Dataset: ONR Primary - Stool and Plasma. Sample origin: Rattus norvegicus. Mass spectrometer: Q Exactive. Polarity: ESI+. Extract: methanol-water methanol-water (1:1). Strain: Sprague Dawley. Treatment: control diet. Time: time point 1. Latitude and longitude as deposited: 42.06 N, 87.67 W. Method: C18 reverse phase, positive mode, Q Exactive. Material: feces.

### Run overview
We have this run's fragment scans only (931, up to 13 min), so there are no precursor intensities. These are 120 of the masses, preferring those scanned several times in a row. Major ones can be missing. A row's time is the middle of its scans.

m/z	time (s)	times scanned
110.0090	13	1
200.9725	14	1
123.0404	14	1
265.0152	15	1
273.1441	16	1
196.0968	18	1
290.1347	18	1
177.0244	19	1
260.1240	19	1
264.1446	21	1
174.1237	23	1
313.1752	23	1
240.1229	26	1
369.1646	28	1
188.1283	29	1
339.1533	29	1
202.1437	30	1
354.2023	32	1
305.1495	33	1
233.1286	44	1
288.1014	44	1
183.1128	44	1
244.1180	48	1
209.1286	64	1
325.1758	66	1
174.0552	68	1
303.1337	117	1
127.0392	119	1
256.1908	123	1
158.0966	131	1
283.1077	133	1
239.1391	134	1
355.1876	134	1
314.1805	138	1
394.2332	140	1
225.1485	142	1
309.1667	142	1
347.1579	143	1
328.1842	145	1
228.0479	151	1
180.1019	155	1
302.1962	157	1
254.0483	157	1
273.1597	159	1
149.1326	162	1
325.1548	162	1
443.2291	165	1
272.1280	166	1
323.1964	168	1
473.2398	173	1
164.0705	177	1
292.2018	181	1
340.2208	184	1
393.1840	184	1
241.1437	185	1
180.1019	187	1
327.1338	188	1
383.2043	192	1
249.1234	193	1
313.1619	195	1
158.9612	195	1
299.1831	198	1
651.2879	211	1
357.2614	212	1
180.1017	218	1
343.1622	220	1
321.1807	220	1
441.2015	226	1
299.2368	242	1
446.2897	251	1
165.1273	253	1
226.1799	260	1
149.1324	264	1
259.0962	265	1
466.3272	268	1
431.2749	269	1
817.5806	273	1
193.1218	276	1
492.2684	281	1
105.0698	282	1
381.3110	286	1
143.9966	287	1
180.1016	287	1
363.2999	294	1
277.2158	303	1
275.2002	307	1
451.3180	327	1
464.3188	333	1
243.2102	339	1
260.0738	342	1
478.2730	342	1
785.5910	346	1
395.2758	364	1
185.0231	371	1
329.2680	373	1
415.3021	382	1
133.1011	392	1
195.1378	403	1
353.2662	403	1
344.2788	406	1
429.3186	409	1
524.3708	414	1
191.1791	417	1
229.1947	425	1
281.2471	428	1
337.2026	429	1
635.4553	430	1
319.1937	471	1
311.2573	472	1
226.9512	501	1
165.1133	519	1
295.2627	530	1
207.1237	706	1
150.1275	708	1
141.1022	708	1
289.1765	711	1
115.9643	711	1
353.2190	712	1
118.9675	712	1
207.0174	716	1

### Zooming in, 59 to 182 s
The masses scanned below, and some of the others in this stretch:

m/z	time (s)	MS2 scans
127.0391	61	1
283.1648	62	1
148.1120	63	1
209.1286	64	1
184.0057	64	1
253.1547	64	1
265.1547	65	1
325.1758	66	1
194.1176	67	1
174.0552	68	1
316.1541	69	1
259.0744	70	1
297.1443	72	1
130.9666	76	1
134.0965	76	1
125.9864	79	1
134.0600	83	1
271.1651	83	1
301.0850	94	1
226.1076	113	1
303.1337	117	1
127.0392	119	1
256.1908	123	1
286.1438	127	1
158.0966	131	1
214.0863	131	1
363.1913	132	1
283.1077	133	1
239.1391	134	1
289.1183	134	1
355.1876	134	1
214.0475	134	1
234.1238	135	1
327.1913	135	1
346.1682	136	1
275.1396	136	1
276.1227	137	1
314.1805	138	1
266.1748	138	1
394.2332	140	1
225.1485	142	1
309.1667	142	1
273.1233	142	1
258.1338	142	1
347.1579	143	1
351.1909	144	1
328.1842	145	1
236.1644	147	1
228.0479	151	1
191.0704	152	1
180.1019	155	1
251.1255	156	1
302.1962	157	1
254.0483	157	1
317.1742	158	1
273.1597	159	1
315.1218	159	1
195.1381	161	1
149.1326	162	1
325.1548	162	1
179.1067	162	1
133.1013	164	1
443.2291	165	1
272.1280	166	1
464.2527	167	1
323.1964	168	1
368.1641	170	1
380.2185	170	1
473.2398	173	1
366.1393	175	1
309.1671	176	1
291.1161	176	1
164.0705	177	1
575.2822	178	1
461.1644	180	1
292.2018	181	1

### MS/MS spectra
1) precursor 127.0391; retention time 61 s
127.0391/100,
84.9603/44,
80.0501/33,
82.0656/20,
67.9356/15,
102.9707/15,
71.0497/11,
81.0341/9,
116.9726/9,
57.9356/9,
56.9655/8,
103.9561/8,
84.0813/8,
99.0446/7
Mass differences fit CO to 99.0446, CH2O2 to 81.0341. Small ions: 99.0446 C5H7O2+, 81.0341 C5H5O+, 71.0497 C4H7O+. Formula: undetermined. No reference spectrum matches.

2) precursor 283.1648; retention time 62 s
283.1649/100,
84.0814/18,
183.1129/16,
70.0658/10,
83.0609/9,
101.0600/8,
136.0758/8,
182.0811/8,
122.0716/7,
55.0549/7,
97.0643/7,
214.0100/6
Tentative composition C14H23N2O4+. This ion alone may not settle the call.
Assigned peaks: 283.1649: C14H23N2O4+ precursor; 183.1129: C9H15N2O2+; 182.0811: C9H12NO3+; 136.0758: C8H10NO+; 101.0600: C5H9O2+; 97.0643: C6H9O+; 84.0814: C5H10N+; 83.0609: C4H7N2+; 70.0658: C4H8N+; 55.0549: C4H7+

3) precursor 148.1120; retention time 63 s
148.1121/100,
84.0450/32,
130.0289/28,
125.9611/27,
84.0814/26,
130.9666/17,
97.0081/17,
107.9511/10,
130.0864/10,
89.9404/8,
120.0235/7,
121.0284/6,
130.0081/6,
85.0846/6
Small ions: 84.0814 C5H10N+. Formula: undetermined. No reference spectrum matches.

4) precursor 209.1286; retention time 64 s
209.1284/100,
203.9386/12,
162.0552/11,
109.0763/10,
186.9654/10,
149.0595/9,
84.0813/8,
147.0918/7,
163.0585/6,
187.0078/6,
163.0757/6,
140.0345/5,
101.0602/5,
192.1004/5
Tentative composition C11H17N2O2+.

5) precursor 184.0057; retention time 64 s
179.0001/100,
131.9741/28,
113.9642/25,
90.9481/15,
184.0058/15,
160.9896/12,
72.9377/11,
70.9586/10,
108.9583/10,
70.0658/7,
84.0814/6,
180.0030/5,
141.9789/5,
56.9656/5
Likely inorganic or metal-containing ion.

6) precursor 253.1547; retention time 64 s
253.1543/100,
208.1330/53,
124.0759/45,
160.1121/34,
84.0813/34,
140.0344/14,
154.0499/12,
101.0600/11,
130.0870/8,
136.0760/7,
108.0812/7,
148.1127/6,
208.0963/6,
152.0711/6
Tentative composition C13H21N2O3+.
Assigned peaks: 253.1543: C13H21N2O3+ precursor; 208.1330: C12H18NO2+ loss of CH3NO; 208.0963: C11H14NO3+ loss of C2H7N; 160.1121: C11H14N+ loss of C2H7NO3; 154.0499: C7H8NO3+ loss of C6H13N; 152.0711: C8H10NO2+; 148.1127: C10H14N+; 140.0344: C6H6NO3+; 136.0760: C8H10NO+; 130.0870: C6H12NO2+; 124.0759: C7H10NO+; 108.0812: C7H10N+; 101.0600: C5H9O2+; 84.0813: C5H10N+

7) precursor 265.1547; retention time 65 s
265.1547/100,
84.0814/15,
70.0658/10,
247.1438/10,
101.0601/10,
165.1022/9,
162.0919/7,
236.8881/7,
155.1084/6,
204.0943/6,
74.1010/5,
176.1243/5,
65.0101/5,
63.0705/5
Tentative composition C14H21N2O3+.
Assigned peaks: 265.1547: C14H21N2O3+ precursor; 247.1438: C14H19N2O2+ loss of H2O; 165.1022: C9H13N2O+; 162.0919: C10H12NO+; 101.0601: C5H9O2+; 84.0814: C5H10N+; 70.0658: C4H8N+

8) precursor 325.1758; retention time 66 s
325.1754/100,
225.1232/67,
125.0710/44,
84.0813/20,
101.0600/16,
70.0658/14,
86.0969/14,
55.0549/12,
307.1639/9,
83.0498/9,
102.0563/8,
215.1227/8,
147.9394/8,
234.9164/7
Formula only (level 4): C16H24N2O5, [M+H]+.
Assigned peaks: 325.1754: C16H25N2O5+ precursor; 225.1232: C11H17N2O3+; 125.0710: C6H9N2O+; 101.0600: C5H9O2+; 86.0969: C5H12N+; 84.0813: C5H10N+; 83.0498: C5H7O+; 70.0658: C4H8N+; 55.0549: C4H7+

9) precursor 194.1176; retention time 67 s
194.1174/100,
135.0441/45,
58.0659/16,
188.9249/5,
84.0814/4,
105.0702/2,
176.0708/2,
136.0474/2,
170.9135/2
Tentatively (4-carboxyphenyl)methyl-trimethylazanium, C[N+](C)(C)Cc1ccc(C(=O)O)cc1 (C11H16NO2, [M]+).
Assigned peaks: 194.1174: C11H16NO2+ precursor; 135.0441: C8H7O2+ loss of C3H9N; 105.0702: C8H9+ loss of C3H7NO2; 84.0814: C5H10N+; 58.0659: C3H8N+
Chance of each structure for C11H16NO2 [M]+: (4-carboxyphenyl)methyl-trimethylazanium, C[N+](C)(C)Cc1ccc(C(=O)O)cc1: 0.56; (3-carboxyphenyl)methyl-trimethylazanium, C[N+](C)(C)Cc1cccc(C(=O)O)c1: 0.06; other: 0.38

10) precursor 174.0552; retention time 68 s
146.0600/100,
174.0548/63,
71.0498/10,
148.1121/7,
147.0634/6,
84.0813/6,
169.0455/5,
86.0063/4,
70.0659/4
Tentatively 2-quinolinecarboxylic acid, O=C(O)c1ccc2ccccc2n1 (C10H7NO2, [M+H]+).
Assigned peaks: 174.0548: C10H8NO2+ precursor; 146.0600: C9H8NO+ loss of CO
Chance of each structure for C10H7NO2 [M+H]+: 2-quinolinecarboxylic acid, O=C(O)c1ccc2ccccc2n1: 0.61; other: 0.39

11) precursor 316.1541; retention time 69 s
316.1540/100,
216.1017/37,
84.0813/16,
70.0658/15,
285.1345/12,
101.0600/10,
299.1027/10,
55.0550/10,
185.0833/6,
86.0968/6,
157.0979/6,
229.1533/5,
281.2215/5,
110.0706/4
The ion is C18H22NO4+. This scan alone may not settle the call.
Assigned peaks: 316.1540: C18H22NO4+ precursor; 216.1017: C13H14NO2+; 185.0833: C12H11NO+•; 101.0600: C5H9O2+; 86.0968: C5H12N+; 84.0813: C5H10N+; 70.0658: C4H8N+; 55.0550: C4H7+

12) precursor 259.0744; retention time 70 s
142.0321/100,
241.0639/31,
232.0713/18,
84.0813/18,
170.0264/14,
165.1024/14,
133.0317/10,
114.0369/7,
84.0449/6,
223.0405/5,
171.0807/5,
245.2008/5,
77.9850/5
The ion is C10H15N2O4S+. Likely class: Carboxylic acids and derivatives.
Assigned peaks: 241.0639: C10H13N2O3S+ loss of H2O; 170.0264: C7H8NO2S+ loss of C3H7NO2; 165.1024: C9H13N2O+ loss of CH2O3S; 142.0321: C6H8NOS+; 133.0317: C5H9O2S+; 114.0369: C5H8NS+; 84.0813: C5H10N+; 84.0449: C4H6NO+

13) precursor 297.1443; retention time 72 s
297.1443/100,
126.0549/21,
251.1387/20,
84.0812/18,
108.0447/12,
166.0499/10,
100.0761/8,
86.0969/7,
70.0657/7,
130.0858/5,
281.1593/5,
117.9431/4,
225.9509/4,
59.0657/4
The ion is C14H21N2O5+.
Assigned peaks: 297.1443: C14H21N2O5+ precursor; 251.1387: C13H19N2O3+ loss of CH2O2; 166.0499: C8H8NO3+; 130.0858: C6H12NO2+; 126.0549: C6H8NO2+; 108.0447: C6H6NO+; 100.0761: C5H10NO+; 86.0969: C5H12N+; 84.0812: C5H10N+; 70.0657: C4H8N+

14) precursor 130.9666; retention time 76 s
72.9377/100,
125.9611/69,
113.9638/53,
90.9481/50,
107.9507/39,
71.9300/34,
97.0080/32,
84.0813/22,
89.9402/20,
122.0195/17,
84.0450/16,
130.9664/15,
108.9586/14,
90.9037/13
Likely inorganic or metal-containing ion.

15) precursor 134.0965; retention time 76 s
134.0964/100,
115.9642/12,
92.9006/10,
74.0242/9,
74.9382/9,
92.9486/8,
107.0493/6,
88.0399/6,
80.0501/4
Tentative composition C9H12N+. Possibly formed in the source.

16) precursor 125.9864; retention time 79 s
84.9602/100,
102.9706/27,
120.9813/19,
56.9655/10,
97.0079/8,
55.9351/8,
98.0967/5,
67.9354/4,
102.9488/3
Reads as calcium adduct ion (CaC3H4NO2+).

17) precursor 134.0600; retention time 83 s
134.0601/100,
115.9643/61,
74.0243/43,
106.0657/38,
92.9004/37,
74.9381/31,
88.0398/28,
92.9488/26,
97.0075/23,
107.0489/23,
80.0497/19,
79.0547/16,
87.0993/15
The ion is C8H8NO+. This scan alone may not settle the call.

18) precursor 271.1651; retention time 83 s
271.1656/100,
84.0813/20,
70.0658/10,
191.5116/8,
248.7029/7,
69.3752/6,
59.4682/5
Tentative composition C13H23N2O4+.
Assigned peaks: 271.1656: C13H23N2O4+ precursor; 84.0813: C5H10N+; 70.0658: C4H8N+

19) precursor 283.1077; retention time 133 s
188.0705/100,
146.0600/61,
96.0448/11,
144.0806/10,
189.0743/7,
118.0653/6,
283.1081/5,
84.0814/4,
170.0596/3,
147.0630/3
The ion is C16H15N2O3+.
Assigned peaks: 283.1081: C16H15N2O3+ precursor; 188.0705: C11H10NO2+ loss of C5H5NO; 146.0600: C9H8NO+; 144.0806: C10H10N+; 118.0653: C8H8N+; 96.0448: C5H6NO+
Chance of each structure for C16H15N2O3 [M]+: O=C(O)C(Cc1c[nH]c2ccccc12)[n+]1cccc(O)c1 (in silico): 0.23; other: 0.77

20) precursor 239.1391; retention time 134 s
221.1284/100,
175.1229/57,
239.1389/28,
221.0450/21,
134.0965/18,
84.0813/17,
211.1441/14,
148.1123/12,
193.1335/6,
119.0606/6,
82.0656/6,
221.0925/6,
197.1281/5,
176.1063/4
The ion is C12H19N2O3+.
Assigned peaks: 239.1389: C12H19N2O3+ precursor; 221.1284: C12H17N2O2+ loss of H2O; 211.1441: C11H19N2O2+ loss of CO; 197.1281: C10H17N2O2+ loss of C2H2O; 193.1335: C11H17N2O+ loss of CH2O2; 176.1063: C11H14NO+ loss of CH5NO2; 175.1229: C11H15N2+ loss of CH2O2 + H2O; 148.1123: C10H14N+ loss of C2H5NO3; 134.0965: C9H12N+; 119.0606: C7H7N2+; 84.0813: C5H10N+; 82.0656: C5H8N+

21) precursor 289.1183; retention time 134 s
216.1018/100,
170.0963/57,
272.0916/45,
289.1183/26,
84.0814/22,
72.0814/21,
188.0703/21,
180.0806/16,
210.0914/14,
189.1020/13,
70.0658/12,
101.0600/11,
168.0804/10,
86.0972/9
Likely formula C15H16N2O4 ([M+H]+, ion C15H17N2O4+).
Assigned peaks: 289.1183: C15H17N2O4+ precursor; 272.0916: C15H14NO4+ loss of NH3; 216.1018: C13H14NO2+ loss of C2H3NO2; 210.0914: C14H12NO+ loss of CH5NO3; 189.1020: C11H13N2O+; 188.0703: C11H10NO2+; 180.0806: C13H10N+; 170.0963: C12H12N+; 168.0804: C12H10N+; 101.0600: C5H9O2+; 86.0972: C5H12N+; 84.0814: C5H10N+; 72.0814: C4H10N+; 70.0658: C4H8N+
Chance of each structure for C15H16N2O4 [M+H]+: O=C(O)CCC1NC(C(=O)O)Cc2c1[nH]c1ccccc21: 0.27; other: 0.73

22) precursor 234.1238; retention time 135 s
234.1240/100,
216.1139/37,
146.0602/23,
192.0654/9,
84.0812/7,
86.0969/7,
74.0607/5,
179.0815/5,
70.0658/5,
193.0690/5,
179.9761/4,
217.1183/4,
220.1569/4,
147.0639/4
Tentative composition C12H16N3O2+.
Assigned peaks: 234.1240: C12H16N3O2+ precursor; 216.1139: C12H14N3O+ loss of H2O; 179.0815: C9H11N2O2+ loss of C3H5N; 146.0602: C9H8NO+ loss of C3H8N2O; 86.0969: C5H12N+; 84.0812: C5H10N+; 74.0607: C3H8NO+; 70.0658: C4H8N+

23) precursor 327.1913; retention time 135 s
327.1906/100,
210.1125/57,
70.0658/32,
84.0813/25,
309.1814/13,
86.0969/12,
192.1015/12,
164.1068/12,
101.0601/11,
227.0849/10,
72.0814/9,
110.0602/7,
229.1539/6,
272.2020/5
Likely formula C16H26N2O5 ([M+H]+, ion C16H27N2O5+).
Assigned peaks: 327.1906: C16H27N2O5+ precursor; 309.1814: C16H25N2O4+ loss of H2O; 210.1125: C11H16NO3+; 192.1015: C11H14NO2+; 164.1068: C10H14NO+; 110.0602: C6H8NO+; 101.0601: C5H9O2+; 86.0969: C5H12N+; 84.0813: C5H10N+; 72.0814: C4H10N+; 70.0658: C4H8N+

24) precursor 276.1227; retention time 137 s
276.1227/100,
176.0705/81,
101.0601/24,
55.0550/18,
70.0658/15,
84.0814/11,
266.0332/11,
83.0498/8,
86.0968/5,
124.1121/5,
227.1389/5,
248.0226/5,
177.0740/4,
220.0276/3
The ion is C15H18NO4+.
Assigned peaks: 276.1227: C15H18NO4+ precursor; 176.0705: C10H10NO2+; 124.1121: C8H14N+; 101.0601: C5H9O2+; 86.0968: C5H12N+; 84.0814: C5H10N+; 83.0498: C5H7O+; 70.0658: C4H8N+; 55.0550: C4H7+

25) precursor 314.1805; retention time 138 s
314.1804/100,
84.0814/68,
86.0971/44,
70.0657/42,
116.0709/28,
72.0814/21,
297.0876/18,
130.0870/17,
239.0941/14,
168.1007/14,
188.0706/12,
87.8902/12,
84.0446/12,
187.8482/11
Tentative composition C12H28NO8+. This spectrum alone may not be enough to confirm it.

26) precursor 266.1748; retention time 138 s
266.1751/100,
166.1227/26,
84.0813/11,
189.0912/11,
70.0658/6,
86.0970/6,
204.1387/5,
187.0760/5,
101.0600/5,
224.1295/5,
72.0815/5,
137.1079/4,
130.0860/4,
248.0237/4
The ion is C15H24NO3+.
Assigned peaks: 266.1751: C15H24NO3+ precursor; 224.1295: C12H18NO3+ loss of C3H6; 204.1387: C13H18NO+ loss of C2H6O2; 189.0912: C12H13O2+; 166.1227: C10H16NO+; 130.0860: C6H12NO2+; 101.0600: C5H9O2+; 86.0970: C5H12N+; 84.0813: C5H10N+; 72.0815: C4H10N+; 70.0658: C4H8N+

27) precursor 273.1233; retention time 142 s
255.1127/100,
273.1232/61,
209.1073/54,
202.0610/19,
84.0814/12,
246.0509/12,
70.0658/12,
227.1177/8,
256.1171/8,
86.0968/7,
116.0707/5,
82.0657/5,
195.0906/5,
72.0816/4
Likely formula C15H16N2O3 ([M+H]+, ion C15H17N2O3+). Likely class: Carboxylic acids and derivatives.
Assigned peaks: 273.1232: C15H17N2O3+ precursor; 255.1127: C15H15N2O2+ loss of H2O; 227.1177: C14H15N2O+ loss of CH2O2; 209.1073: C14H13N2+ loss of CH2O2 + H2O; 116.0707: C5H10NO2+; 86.0968: C5H12N+; 84.0814: C5H10N+; 82.0657: C5H8N+; 70.0658: C4H8N+

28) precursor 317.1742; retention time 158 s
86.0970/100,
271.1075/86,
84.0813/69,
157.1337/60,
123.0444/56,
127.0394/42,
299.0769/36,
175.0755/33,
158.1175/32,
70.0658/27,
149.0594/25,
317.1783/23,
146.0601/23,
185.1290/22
Small ions: 158.1175 C8H16NO2+, 157.1337 C8H17N2O+, 127.0394 C6H7O3+, 123.0444 C7H7O2+, 86.0970 C5H12N+, 84.0813 C5H10N+, 70.0658 C4H8N+. Formula: undetermined. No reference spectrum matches.

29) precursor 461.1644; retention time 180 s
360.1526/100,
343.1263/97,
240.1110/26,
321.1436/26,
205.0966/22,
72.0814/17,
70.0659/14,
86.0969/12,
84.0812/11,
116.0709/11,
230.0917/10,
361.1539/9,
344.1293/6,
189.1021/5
Small ions: 116.0709 C5H10NO2+, 86.0969 C5H12N+, 84.0812 C5H10N+, 72.0814 C4H10N+, 70.0659 C4H8N+. Formula: undetermined. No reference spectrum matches.

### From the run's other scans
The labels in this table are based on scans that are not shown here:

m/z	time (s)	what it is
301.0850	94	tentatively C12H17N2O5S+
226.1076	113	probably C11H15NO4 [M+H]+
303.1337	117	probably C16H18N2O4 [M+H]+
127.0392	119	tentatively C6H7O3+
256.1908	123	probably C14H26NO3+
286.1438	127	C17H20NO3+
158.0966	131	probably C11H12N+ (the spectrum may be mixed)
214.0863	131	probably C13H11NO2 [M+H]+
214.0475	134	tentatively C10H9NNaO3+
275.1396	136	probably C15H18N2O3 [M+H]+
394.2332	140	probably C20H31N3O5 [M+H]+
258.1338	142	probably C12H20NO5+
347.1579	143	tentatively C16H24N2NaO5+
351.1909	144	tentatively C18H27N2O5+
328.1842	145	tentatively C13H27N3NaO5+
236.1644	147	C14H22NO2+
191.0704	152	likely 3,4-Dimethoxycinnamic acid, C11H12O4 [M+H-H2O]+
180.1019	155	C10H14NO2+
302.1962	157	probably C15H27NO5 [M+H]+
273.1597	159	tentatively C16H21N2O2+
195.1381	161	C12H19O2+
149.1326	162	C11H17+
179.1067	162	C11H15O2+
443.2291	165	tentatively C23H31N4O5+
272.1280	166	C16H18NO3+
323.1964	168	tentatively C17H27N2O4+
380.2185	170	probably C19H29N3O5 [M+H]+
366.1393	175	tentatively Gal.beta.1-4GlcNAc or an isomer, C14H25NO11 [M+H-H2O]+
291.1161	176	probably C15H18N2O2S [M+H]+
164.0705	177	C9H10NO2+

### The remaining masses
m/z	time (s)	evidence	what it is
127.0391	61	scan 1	not assigned
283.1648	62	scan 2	tentatively C14H23N2O4+
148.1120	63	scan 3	not assigned
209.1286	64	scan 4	tentatively C11H17N2O2+
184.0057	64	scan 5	probably an inorganic or metal-containing ion
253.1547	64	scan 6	tentatively C13H21N2O3+
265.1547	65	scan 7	tentatively C14H21N2O3+
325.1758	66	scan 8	probably C16H24N2O5 [M+H]+
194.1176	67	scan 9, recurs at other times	tentatively (4-carboxyphenyl)methyl-trimethylazanium, C11H16NO2 [M]+, usually a lab contaminant (perhaps background, or a peak's tail)
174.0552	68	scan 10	tentatively 2-quinolinecarboxylic acid, C10H7NO2 [M+H]+
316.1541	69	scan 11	probably C18H22NO4+
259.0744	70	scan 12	C10H15N2O4S+
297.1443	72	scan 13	C14H21N2O5+
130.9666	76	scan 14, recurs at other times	probably an inorganic or metal-containing ion (perhaps background, or a peak's tail)
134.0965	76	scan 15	tentatively C9H12N+
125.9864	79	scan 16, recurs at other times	probably a calcium adduct ion (perhaps background, or a peak's tail)
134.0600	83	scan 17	probably C8H8NO+
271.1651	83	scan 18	tentatively C13H23N2O4+
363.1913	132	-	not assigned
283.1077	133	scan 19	C16H15N2O3+
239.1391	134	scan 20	C12H19N2O3+
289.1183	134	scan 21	probably C15H16N2O4 [M+H]+
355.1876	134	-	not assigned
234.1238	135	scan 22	tentatively C12H16N3O2+
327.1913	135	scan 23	probably C16H26N2O5 [M+H]+
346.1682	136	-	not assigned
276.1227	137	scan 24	C15H18NO4+
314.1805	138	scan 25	tentatively C12H28NO8+
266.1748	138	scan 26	C15H24NO3+
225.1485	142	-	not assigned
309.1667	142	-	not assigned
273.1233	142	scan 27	probably C15H16N2O3 [M+H]+
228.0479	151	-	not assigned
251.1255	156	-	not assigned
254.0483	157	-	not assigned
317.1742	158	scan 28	not assigned
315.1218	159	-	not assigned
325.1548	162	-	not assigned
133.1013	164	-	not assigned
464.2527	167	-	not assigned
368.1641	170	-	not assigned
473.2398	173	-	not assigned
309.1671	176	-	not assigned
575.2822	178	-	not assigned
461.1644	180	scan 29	not assigned
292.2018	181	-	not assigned